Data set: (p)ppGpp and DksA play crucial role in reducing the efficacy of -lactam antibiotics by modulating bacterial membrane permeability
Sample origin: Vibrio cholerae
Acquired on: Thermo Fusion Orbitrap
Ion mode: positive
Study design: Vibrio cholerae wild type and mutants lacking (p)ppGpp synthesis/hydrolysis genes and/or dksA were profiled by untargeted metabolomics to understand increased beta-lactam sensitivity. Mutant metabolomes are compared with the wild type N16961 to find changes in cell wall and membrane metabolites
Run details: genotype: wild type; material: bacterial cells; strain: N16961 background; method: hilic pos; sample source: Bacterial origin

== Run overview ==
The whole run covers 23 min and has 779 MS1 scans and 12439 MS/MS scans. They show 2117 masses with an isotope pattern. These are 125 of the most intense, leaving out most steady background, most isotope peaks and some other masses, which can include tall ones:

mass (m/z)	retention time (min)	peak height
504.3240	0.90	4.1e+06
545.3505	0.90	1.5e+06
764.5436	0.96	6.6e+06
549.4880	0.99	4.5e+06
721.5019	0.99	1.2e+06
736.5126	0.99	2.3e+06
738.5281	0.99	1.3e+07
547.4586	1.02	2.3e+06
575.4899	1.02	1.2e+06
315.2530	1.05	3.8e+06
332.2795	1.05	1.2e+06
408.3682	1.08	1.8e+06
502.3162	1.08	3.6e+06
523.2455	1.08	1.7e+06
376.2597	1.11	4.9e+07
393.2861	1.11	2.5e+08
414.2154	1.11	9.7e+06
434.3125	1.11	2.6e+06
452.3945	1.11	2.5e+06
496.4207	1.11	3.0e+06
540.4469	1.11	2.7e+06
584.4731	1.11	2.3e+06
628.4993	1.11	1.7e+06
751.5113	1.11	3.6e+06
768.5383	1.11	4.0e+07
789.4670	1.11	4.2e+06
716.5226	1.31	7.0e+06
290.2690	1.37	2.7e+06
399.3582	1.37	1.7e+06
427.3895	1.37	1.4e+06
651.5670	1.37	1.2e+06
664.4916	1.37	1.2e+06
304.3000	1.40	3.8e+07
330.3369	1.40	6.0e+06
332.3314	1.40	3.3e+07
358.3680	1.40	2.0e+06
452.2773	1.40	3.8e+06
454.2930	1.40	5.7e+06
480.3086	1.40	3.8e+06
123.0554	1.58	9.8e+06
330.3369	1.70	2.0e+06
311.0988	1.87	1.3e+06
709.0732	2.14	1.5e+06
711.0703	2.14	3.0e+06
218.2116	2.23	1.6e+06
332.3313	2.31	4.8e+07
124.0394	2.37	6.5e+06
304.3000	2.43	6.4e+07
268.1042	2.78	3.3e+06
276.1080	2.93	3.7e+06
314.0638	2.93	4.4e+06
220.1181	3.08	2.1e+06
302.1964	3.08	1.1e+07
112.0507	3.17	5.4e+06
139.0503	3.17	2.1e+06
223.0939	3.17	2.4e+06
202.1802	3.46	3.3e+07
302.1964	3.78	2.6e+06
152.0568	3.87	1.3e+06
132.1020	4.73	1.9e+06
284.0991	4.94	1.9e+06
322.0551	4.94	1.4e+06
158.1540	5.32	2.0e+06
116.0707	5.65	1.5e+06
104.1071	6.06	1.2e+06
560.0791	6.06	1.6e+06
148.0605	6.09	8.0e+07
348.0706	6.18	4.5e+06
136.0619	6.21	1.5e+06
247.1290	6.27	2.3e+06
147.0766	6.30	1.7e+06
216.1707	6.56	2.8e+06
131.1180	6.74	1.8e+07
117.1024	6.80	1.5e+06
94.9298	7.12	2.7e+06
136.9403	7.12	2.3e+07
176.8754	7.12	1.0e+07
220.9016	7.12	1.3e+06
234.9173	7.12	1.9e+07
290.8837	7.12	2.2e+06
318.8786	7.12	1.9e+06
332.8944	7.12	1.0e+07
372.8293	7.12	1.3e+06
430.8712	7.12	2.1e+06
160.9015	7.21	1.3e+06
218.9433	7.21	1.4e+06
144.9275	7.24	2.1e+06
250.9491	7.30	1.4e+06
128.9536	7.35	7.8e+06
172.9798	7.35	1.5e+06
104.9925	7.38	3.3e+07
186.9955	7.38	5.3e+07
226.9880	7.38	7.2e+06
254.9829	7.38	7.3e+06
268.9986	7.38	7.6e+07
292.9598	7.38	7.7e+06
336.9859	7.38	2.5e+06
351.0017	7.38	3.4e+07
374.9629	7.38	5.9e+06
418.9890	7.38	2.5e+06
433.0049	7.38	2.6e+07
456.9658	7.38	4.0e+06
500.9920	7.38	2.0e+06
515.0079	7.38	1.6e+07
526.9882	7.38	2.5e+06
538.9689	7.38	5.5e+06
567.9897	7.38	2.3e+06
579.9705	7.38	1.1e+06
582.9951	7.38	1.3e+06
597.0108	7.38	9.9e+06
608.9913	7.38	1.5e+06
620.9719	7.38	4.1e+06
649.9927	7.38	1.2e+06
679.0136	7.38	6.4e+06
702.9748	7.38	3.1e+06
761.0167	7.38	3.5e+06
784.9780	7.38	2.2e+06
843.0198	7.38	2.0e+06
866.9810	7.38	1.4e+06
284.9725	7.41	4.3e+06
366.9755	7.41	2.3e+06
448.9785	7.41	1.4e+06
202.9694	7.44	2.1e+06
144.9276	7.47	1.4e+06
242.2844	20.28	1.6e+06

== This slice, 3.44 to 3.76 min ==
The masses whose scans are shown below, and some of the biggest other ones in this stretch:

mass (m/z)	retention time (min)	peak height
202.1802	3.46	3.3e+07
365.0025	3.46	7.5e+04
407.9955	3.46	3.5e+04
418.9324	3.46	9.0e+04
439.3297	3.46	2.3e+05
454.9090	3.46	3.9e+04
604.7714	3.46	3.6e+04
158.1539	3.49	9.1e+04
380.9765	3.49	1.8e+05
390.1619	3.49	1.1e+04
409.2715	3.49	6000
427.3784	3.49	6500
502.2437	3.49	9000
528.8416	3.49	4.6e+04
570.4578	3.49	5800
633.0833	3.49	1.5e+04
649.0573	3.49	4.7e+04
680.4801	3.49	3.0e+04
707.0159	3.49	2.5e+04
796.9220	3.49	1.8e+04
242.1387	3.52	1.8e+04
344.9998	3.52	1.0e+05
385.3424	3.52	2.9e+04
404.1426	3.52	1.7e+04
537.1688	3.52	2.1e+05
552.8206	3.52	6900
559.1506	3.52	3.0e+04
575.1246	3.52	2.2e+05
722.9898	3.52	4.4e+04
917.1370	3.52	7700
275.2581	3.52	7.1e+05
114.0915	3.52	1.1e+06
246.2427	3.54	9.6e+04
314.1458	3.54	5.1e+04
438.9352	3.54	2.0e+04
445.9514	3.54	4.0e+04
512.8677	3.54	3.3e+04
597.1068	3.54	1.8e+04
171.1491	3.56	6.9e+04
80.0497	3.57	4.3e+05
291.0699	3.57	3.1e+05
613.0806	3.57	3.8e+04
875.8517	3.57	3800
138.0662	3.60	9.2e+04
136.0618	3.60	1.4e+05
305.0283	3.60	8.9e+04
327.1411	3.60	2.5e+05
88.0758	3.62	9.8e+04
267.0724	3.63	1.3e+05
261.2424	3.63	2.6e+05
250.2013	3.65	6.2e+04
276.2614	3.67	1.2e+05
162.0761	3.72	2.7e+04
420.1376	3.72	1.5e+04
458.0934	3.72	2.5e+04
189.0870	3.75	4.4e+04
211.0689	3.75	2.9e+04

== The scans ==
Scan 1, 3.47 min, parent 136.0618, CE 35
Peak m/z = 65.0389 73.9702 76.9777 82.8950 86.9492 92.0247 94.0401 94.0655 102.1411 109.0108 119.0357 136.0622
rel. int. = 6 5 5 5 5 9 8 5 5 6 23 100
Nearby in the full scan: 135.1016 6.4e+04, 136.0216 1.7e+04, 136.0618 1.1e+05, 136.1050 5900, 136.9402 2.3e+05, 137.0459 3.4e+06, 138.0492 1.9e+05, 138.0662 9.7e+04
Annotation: Ion formula C5H6N5+; adduct and structure open.

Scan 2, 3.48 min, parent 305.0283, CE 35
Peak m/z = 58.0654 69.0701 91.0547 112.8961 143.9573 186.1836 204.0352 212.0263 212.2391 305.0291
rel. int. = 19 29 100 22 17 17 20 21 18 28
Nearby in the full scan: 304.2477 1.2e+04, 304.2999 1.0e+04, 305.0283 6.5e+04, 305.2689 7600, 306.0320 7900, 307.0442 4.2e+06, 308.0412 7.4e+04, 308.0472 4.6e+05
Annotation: Ion formula probably C10H10KN4O5+. Another ion of the same compound would help confirm this.

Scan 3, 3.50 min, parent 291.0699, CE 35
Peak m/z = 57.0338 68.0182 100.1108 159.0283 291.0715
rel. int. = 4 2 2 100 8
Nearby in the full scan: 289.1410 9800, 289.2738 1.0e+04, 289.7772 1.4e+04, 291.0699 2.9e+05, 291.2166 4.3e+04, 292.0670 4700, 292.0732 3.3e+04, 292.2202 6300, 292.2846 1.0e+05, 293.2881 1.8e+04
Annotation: C10H12N4NaO5+; most likely C10H12N4O5 as [M+Na]+. No structure assigned. A better scan would help confirm this. Confidence 0.71.
Possible structures for C10H12N4O5 [M+Na]+ (probability):
Inosine, O=c1nc[nH]c2c1ncn2C1OC(CO)C(O)C1O 0.35
Allopurinol riboside, OCC1OC(n2ncc3c(O)ncnc32)C(O)C1O 0.03
something else 0.62
Assigned peaks:
291.0715: precursor
159.0283: C5H4N4NaO+

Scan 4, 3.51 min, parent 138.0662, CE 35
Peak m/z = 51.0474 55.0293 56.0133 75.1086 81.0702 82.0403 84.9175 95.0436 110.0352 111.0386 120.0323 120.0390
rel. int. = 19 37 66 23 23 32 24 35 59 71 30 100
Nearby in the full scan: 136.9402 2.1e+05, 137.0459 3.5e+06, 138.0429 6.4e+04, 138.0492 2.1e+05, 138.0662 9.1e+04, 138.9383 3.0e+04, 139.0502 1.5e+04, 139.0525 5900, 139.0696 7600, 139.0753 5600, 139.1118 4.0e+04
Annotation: Ion formula probably C6H8N3O+. The spectrum may be mixed.

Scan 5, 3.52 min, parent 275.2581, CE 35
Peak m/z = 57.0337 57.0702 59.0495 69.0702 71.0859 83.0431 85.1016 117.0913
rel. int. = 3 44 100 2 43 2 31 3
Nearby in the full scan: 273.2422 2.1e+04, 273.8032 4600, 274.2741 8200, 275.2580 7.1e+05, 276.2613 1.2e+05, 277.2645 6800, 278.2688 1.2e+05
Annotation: C16H35O3+; most likely C16H34O3 as [M+H]+. No structure assigned. Confidence 0.99.
Possible structures for C16H34O3 [M+H]+ (probability):
1-(1-decoxypropan-2-yloxy)propan-2-ol, CCCCCCCCCCOCC(C)OCC(C)O 0.11
CC(C)CCCC(C)CCOCC(C)OCC(C)O (in silico) 0.08
something else 0.81
Assigned peaks:
85.1016: C6H13+
71.0859: C5H11+
59.0495: C3H7O+
57.0702: C4H9+

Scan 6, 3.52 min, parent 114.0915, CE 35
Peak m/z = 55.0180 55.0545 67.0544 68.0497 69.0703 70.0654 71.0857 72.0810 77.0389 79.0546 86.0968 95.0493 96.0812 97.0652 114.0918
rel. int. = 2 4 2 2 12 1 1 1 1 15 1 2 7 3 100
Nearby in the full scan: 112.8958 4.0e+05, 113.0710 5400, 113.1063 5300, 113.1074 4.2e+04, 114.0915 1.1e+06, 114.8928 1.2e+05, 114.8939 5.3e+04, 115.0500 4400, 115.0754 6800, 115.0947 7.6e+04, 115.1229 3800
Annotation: Ion formula C6H12NO+; adduct and structure open. Confidence 1.00.
Assigned peaks:
114.0918: precursor
97.0652: C6H9O+
96.0812: C6H10N+
86.0968: C5H12N+
79.0546: C6H7+
72.0810: C4H10N+
71.0857: C5H11+
70.0654: C4H8N+
69.0703: C5H9+
68.0497: C4H6N+
67.0544: C5H7+
55.0545: C4H7+
55.0180: C3H3O+

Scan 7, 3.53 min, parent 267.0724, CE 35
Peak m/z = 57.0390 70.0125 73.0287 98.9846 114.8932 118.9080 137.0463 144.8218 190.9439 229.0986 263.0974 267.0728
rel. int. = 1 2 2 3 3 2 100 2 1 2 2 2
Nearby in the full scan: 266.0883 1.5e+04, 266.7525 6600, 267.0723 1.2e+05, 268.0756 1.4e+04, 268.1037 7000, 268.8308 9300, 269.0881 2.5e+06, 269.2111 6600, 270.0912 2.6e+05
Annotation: C10H11N4O5+; most likely C10H10N4O5 as [M+H]+. No structure assigned. Confidence 0.79.
Possible structures for C10H10N4O5 [M+H]+ (probability):
O=CC(CO)OC(C=O)n1cnc2c(=O)[nH]cnc21 0.15
5'-dehydroinosine, O=CC1OC(n2cnc3c(O)ncnc32)C(O)C1O 0.03
something else 0.82
Assigned peaks:
267.0728: precursor
137.0463: C5H5N4O+

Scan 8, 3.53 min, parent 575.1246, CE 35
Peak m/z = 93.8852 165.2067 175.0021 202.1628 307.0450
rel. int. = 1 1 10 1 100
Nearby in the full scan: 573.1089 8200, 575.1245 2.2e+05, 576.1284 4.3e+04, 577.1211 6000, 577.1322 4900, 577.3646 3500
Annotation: Elutes with scan 3, and the two masses fit one molecule, C10H12N4O5, as [M+Na]+ there and [2M+K]+ here. So this ion is probably C20H24KN8O10+.
Assigned peaks:
175.0021: C5H4KN4O+

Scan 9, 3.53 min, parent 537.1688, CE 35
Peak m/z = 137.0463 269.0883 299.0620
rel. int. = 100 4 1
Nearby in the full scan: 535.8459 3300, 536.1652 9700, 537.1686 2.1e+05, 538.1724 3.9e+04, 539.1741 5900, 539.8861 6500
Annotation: Ion formula C20H25N8O10+; adduct and structure open. Confidence 0.98. Likely class: Purine nucleosides.
Assigned peaks:
137.0463: C5H5N4O+

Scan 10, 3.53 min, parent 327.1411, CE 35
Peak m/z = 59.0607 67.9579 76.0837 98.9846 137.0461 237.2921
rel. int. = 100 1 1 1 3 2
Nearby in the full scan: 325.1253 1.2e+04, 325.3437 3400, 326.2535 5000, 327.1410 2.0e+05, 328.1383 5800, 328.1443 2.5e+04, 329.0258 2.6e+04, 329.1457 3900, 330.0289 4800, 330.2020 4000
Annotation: By mass alone: 59.0607 C2H7N2+. Formula candidates: C12H19N6O5+ 0.33.

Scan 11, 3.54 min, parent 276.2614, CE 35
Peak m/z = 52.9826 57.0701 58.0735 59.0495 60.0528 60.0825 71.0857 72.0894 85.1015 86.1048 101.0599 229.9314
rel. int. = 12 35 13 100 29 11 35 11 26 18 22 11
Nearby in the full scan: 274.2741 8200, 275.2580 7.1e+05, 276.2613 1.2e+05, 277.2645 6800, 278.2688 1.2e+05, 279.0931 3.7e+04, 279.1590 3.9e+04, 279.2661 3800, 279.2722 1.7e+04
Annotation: C16H35O3+; most likely C16H34O3 as [M+H]+. No structure assigned. The selected precursor is its M+1 isotope peak. Confidence 0.91.

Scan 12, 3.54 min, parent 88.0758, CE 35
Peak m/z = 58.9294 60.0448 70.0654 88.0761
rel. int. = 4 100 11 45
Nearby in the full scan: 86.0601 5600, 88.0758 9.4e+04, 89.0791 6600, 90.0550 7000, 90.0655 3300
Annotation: C4H10NO+; most likely C4H9NO as [M+H]+. No structure assigned. Confidence 0.83.
Assigned peaks:
88.0761: precursor
70.0654: C4H8N+
60.0448: C2H6NO+

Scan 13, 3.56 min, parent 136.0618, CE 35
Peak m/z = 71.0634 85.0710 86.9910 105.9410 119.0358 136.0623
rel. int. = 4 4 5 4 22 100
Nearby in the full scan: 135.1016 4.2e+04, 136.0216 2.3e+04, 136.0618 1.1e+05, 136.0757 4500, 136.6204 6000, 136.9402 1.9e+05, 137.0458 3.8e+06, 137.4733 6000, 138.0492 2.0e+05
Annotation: Ion formula C5H6N5+; adduct and structure open. Confidence 1.00.
Assigned peaks:
136.0623: precursor
119.0358: C5H3N4+

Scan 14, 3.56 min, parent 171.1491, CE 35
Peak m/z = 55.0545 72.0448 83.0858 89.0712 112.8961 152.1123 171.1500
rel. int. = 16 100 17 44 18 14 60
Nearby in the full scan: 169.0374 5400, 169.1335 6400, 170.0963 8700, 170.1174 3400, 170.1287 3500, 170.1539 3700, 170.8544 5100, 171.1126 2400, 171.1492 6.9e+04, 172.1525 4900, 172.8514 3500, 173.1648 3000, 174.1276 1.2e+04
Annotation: Tentatively 3-Cyclohexyl-1,1-dimethylurea, CN(C)C(=O)NC1CCCCC1 (C9H18N2O, [M+H]+). Confidence 0.60.
Possible structures for C9H18N2O [M+H]+ (probability):
3-Cyclohexyl-1,1-dimethylurea, CN(C)C(=O)NC1CCCCC1 0.60
N,N,4,4,6-pentamethyl-5,6-dihydro-1,3-oxazin-2-amine, CC1CC(C)(C)N=C(N(C)C)O1 0.05
something else 0.35
Assigned peaks:
171.1500: precursor
89.0712: C3H9N2O+
83.0858: C6H11+
72.0448: C3H6NO+
55.0545: C4H7+

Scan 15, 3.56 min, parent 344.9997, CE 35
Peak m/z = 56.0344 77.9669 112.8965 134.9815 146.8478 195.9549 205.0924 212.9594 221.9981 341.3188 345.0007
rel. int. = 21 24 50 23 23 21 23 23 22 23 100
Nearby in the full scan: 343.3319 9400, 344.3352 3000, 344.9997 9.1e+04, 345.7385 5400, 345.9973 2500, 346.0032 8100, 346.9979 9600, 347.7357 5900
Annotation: Reads as inorganic or metal-containing ion. Confidence 0.65.

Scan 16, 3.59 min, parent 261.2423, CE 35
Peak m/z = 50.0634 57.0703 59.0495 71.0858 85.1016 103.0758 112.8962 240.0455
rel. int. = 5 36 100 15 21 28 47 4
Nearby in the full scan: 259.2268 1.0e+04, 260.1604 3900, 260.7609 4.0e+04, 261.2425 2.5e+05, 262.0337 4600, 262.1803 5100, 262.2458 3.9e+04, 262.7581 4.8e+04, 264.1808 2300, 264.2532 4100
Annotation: C15H33O3+; most likely C15H32O3 as [M+H]+. No structure assigned. Confidence 0.97.
Possible structures for C15H32O3 [M+H]+ (probability):
1-[2-(2-methoxyethoxy)ethoxy]decane, CCCCCCCCCCOCCOCCOC 0.45
something else 0.55
Assigned peaks:
103.0758: C5H11O2+
85.1016: C6H13+
71.0858: C5H11+
59.0495: C3H7O+
57.0703: C4H9+

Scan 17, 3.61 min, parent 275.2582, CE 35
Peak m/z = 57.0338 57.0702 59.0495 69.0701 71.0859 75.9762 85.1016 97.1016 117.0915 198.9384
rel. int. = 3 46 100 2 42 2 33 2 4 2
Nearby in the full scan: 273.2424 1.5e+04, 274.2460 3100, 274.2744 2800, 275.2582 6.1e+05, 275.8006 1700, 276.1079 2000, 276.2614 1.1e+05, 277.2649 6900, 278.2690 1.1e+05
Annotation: C16H35O3+; most likely C16H34O3 as [M+H]+. No structure assigned. Confidence 0.99.
Possible structures for C16H34O3 [M+H]+ (probability):
1-(1-decoxypropan-2-yloxy)propan-2-ol, CCCCCCCCCCOCC(C)OCC(C)O 0.11
CC(C)CCCC(C)CCOCC(C)OCC(C)O (in silico) 0.08
something else 0.81
Assigned peaks:
85.1016: C6H13+
71.0859: C5H11+
59.0495: C3H7O+
57.0702: C4H9+

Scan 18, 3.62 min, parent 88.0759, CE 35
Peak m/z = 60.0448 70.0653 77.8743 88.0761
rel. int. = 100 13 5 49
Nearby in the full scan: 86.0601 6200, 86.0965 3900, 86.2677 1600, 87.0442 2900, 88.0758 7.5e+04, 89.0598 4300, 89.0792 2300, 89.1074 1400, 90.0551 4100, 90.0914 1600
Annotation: C4H10NO+; most likely C4H9NO as [M+H]+. No structure assigned. Confidence 0.84.
Assigned peaks:
88.0761: precursor
70.0653: C4H8N+
60.0448: C2H6NO+

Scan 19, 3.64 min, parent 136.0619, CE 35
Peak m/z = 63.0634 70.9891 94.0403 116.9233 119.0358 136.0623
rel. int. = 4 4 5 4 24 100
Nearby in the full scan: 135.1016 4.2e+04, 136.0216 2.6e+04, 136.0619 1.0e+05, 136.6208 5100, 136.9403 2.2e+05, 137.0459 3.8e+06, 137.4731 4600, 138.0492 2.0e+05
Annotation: Ion formula C5H6N5+; adduct and structure open. Confidence 1.00. Likely class: Imidazopyrimidines.
Assigned peaks:
136.0623: precursor
119.0358: C5H3N4+
94.0403: C4H4N3+

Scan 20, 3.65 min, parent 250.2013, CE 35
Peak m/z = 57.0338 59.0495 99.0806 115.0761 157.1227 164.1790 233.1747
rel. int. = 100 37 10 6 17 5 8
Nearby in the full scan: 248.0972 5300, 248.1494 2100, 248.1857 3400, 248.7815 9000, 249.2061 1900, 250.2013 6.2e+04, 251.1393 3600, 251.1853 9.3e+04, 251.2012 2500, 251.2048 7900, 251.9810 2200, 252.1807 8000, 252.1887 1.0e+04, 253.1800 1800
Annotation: Ion formula probably C12H28NO4+. Confidence 0.67.
Assigned peaks:
157.1227: C9H17O2+
115.0761: C6H11O2+
99.0806: C6H11O+
59.0495: C3H7O+
57.0338: C3H5O+

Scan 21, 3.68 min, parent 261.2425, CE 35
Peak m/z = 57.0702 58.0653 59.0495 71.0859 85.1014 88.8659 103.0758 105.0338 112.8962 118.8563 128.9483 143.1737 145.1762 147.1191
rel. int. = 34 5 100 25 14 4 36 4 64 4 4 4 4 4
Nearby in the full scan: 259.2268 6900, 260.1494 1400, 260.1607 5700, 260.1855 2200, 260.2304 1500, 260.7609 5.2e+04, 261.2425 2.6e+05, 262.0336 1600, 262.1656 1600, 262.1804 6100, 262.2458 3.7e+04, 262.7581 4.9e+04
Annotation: C15H33O3+; most likely C15H32O3 as [M+H]+. No structure assigned. Confidence 0.96.
Possible structures for C15H32O3 [M+H]+ (probability):
1-[2-(2-methoxyethoxy)ethoxy]decane, CCCCCCCCCCOCCOCCOC 0.45
something else 0.55
Assigned peaks:
103.0758: C5H11O2+
85.1014: C6H13+
71.0859: C5H11+
59.0495: C3H7O+
57.0702: C4H9+

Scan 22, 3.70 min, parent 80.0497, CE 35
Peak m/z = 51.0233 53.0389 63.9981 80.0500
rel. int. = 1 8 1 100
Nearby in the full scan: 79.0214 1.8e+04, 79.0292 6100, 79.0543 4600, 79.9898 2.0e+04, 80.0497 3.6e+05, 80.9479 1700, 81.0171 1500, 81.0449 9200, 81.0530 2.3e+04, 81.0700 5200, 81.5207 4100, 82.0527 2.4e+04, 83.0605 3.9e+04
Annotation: Ion formula C5H6N+; adduct and structure open. Possibly formed in the source. Confidence 1.00.
Assigned peaks:
80.0500: precursor
53.0389: C4H5+
51.0233: C4H3+

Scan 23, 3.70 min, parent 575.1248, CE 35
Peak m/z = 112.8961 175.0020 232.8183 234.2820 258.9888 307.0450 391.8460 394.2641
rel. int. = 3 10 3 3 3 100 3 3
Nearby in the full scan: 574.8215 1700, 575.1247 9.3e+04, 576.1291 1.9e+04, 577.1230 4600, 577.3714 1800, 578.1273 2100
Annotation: This mass peaks at the same time as that of scan 3, and the two masses fit one molecule, C10H12N4O5, as [M+Na]+ there and [2M+K]+ here. That would make the ion C20H24KN8O10+.
Assigned peaks:
307.0450: C10H12KN4O5+

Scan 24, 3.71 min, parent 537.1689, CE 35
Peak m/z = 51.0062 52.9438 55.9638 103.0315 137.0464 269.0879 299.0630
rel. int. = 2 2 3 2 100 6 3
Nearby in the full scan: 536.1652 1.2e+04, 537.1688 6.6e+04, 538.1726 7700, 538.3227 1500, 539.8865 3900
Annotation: Ion formula C20H25N8O10+; adduct and structure open. Confidence 0.98. Likely class: Purine nucleosides.
Assigned peaks:
269.0879: C9H17O9+
137.0464: C5H5N4O+

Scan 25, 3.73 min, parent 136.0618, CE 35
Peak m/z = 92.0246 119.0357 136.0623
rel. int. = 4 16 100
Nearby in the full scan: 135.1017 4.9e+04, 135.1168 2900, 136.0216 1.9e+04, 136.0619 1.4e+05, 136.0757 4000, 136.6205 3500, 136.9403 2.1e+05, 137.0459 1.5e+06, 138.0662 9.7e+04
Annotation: Ion formula C5H6N5+; adduct and structure open. Confidence 1.00.
Assigned peaks:
136.0623: precursor
119.0357: C5H3N4+
92.0246: C4H2N3+

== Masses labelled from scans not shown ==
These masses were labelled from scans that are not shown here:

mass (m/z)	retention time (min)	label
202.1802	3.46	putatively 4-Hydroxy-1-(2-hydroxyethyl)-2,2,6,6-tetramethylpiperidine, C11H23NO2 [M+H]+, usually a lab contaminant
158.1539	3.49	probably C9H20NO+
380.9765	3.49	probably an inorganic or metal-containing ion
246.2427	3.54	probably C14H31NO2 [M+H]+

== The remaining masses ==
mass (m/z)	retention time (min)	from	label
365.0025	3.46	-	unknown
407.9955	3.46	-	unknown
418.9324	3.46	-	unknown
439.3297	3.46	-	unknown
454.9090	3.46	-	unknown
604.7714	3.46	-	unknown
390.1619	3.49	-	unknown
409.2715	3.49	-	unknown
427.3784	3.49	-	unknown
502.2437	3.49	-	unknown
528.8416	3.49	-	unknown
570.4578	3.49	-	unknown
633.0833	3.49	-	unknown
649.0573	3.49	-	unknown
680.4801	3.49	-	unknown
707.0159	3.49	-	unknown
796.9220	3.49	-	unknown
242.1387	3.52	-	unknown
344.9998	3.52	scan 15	probably an inorganic or metal-containing ion
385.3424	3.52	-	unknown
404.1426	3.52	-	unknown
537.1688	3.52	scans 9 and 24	C20H25N8O10+
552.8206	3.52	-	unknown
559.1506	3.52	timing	probably [2M+Na]+ of the molecule that gives 291.0699 (C10H12N4O5)
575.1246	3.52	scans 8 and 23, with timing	probably [2M+K]+ of the molecule that gives 291.0699 (C10H12N4O5)
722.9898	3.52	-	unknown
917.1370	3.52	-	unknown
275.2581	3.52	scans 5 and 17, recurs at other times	probably C16H34O3 [M+H]+ (perhaps background, or a peak's tail)
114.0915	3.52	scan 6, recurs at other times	C6H12NO+ (perhaps background, or a peak's tail)
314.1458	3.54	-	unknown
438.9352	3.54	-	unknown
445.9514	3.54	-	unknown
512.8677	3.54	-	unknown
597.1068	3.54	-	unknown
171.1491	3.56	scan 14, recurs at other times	tentatively 3-Cyclohexyl-1,1-dimethylurea, C9H18N2O [M+H]+ (perhaps background, or a peak's tail)
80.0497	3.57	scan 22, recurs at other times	C5H6N+ (perhaps background, or a peak's tail)
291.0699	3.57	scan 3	probably C10H12N4O5 [M+Na]+
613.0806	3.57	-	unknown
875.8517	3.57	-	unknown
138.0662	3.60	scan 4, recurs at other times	tentatively C6H8N3O+ (the spectrum may be mixed) (perhaps background, or a peak's tail)
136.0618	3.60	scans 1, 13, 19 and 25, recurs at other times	probably C5H6N5+ (perhaps background, or a peak's tail)
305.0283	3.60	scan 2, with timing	probably [M+K]+ of the molecule that gives 267.0724 (C10H10N4O5)
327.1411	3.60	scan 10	unknown
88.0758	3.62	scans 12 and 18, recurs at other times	probably C4H9NO [M+H]+ (perhaps background, or a peak's tail)
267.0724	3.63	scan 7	probably C10H10N4O5 [M+H]+
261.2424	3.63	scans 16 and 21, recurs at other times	probably C15H32O3 [M+H]+ (perhaps background, or a peak's tail)
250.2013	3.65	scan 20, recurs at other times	tentatively C12H28NO4+ (perhaps background, or a peak's tail)
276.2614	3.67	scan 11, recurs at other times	perhaps an isotope peak of C16H35O3+ (perhaps background, or a peak's tail)
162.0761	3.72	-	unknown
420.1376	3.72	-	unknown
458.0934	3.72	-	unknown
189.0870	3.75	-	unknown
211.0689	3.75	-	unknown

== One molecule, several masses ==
- At 3.57 min, 3 masses probably come from one molecule, C10H12N4O5: 291.0699 [M+Na]+, 559.1506 [2M+Na]+ and 575.1246 [2M+K]+.
- At 3.63 min, 2 masses probably come from one molecule, C10H10N4O5: 267.0724 [M+H]+ and 305.0283 [M+K]+.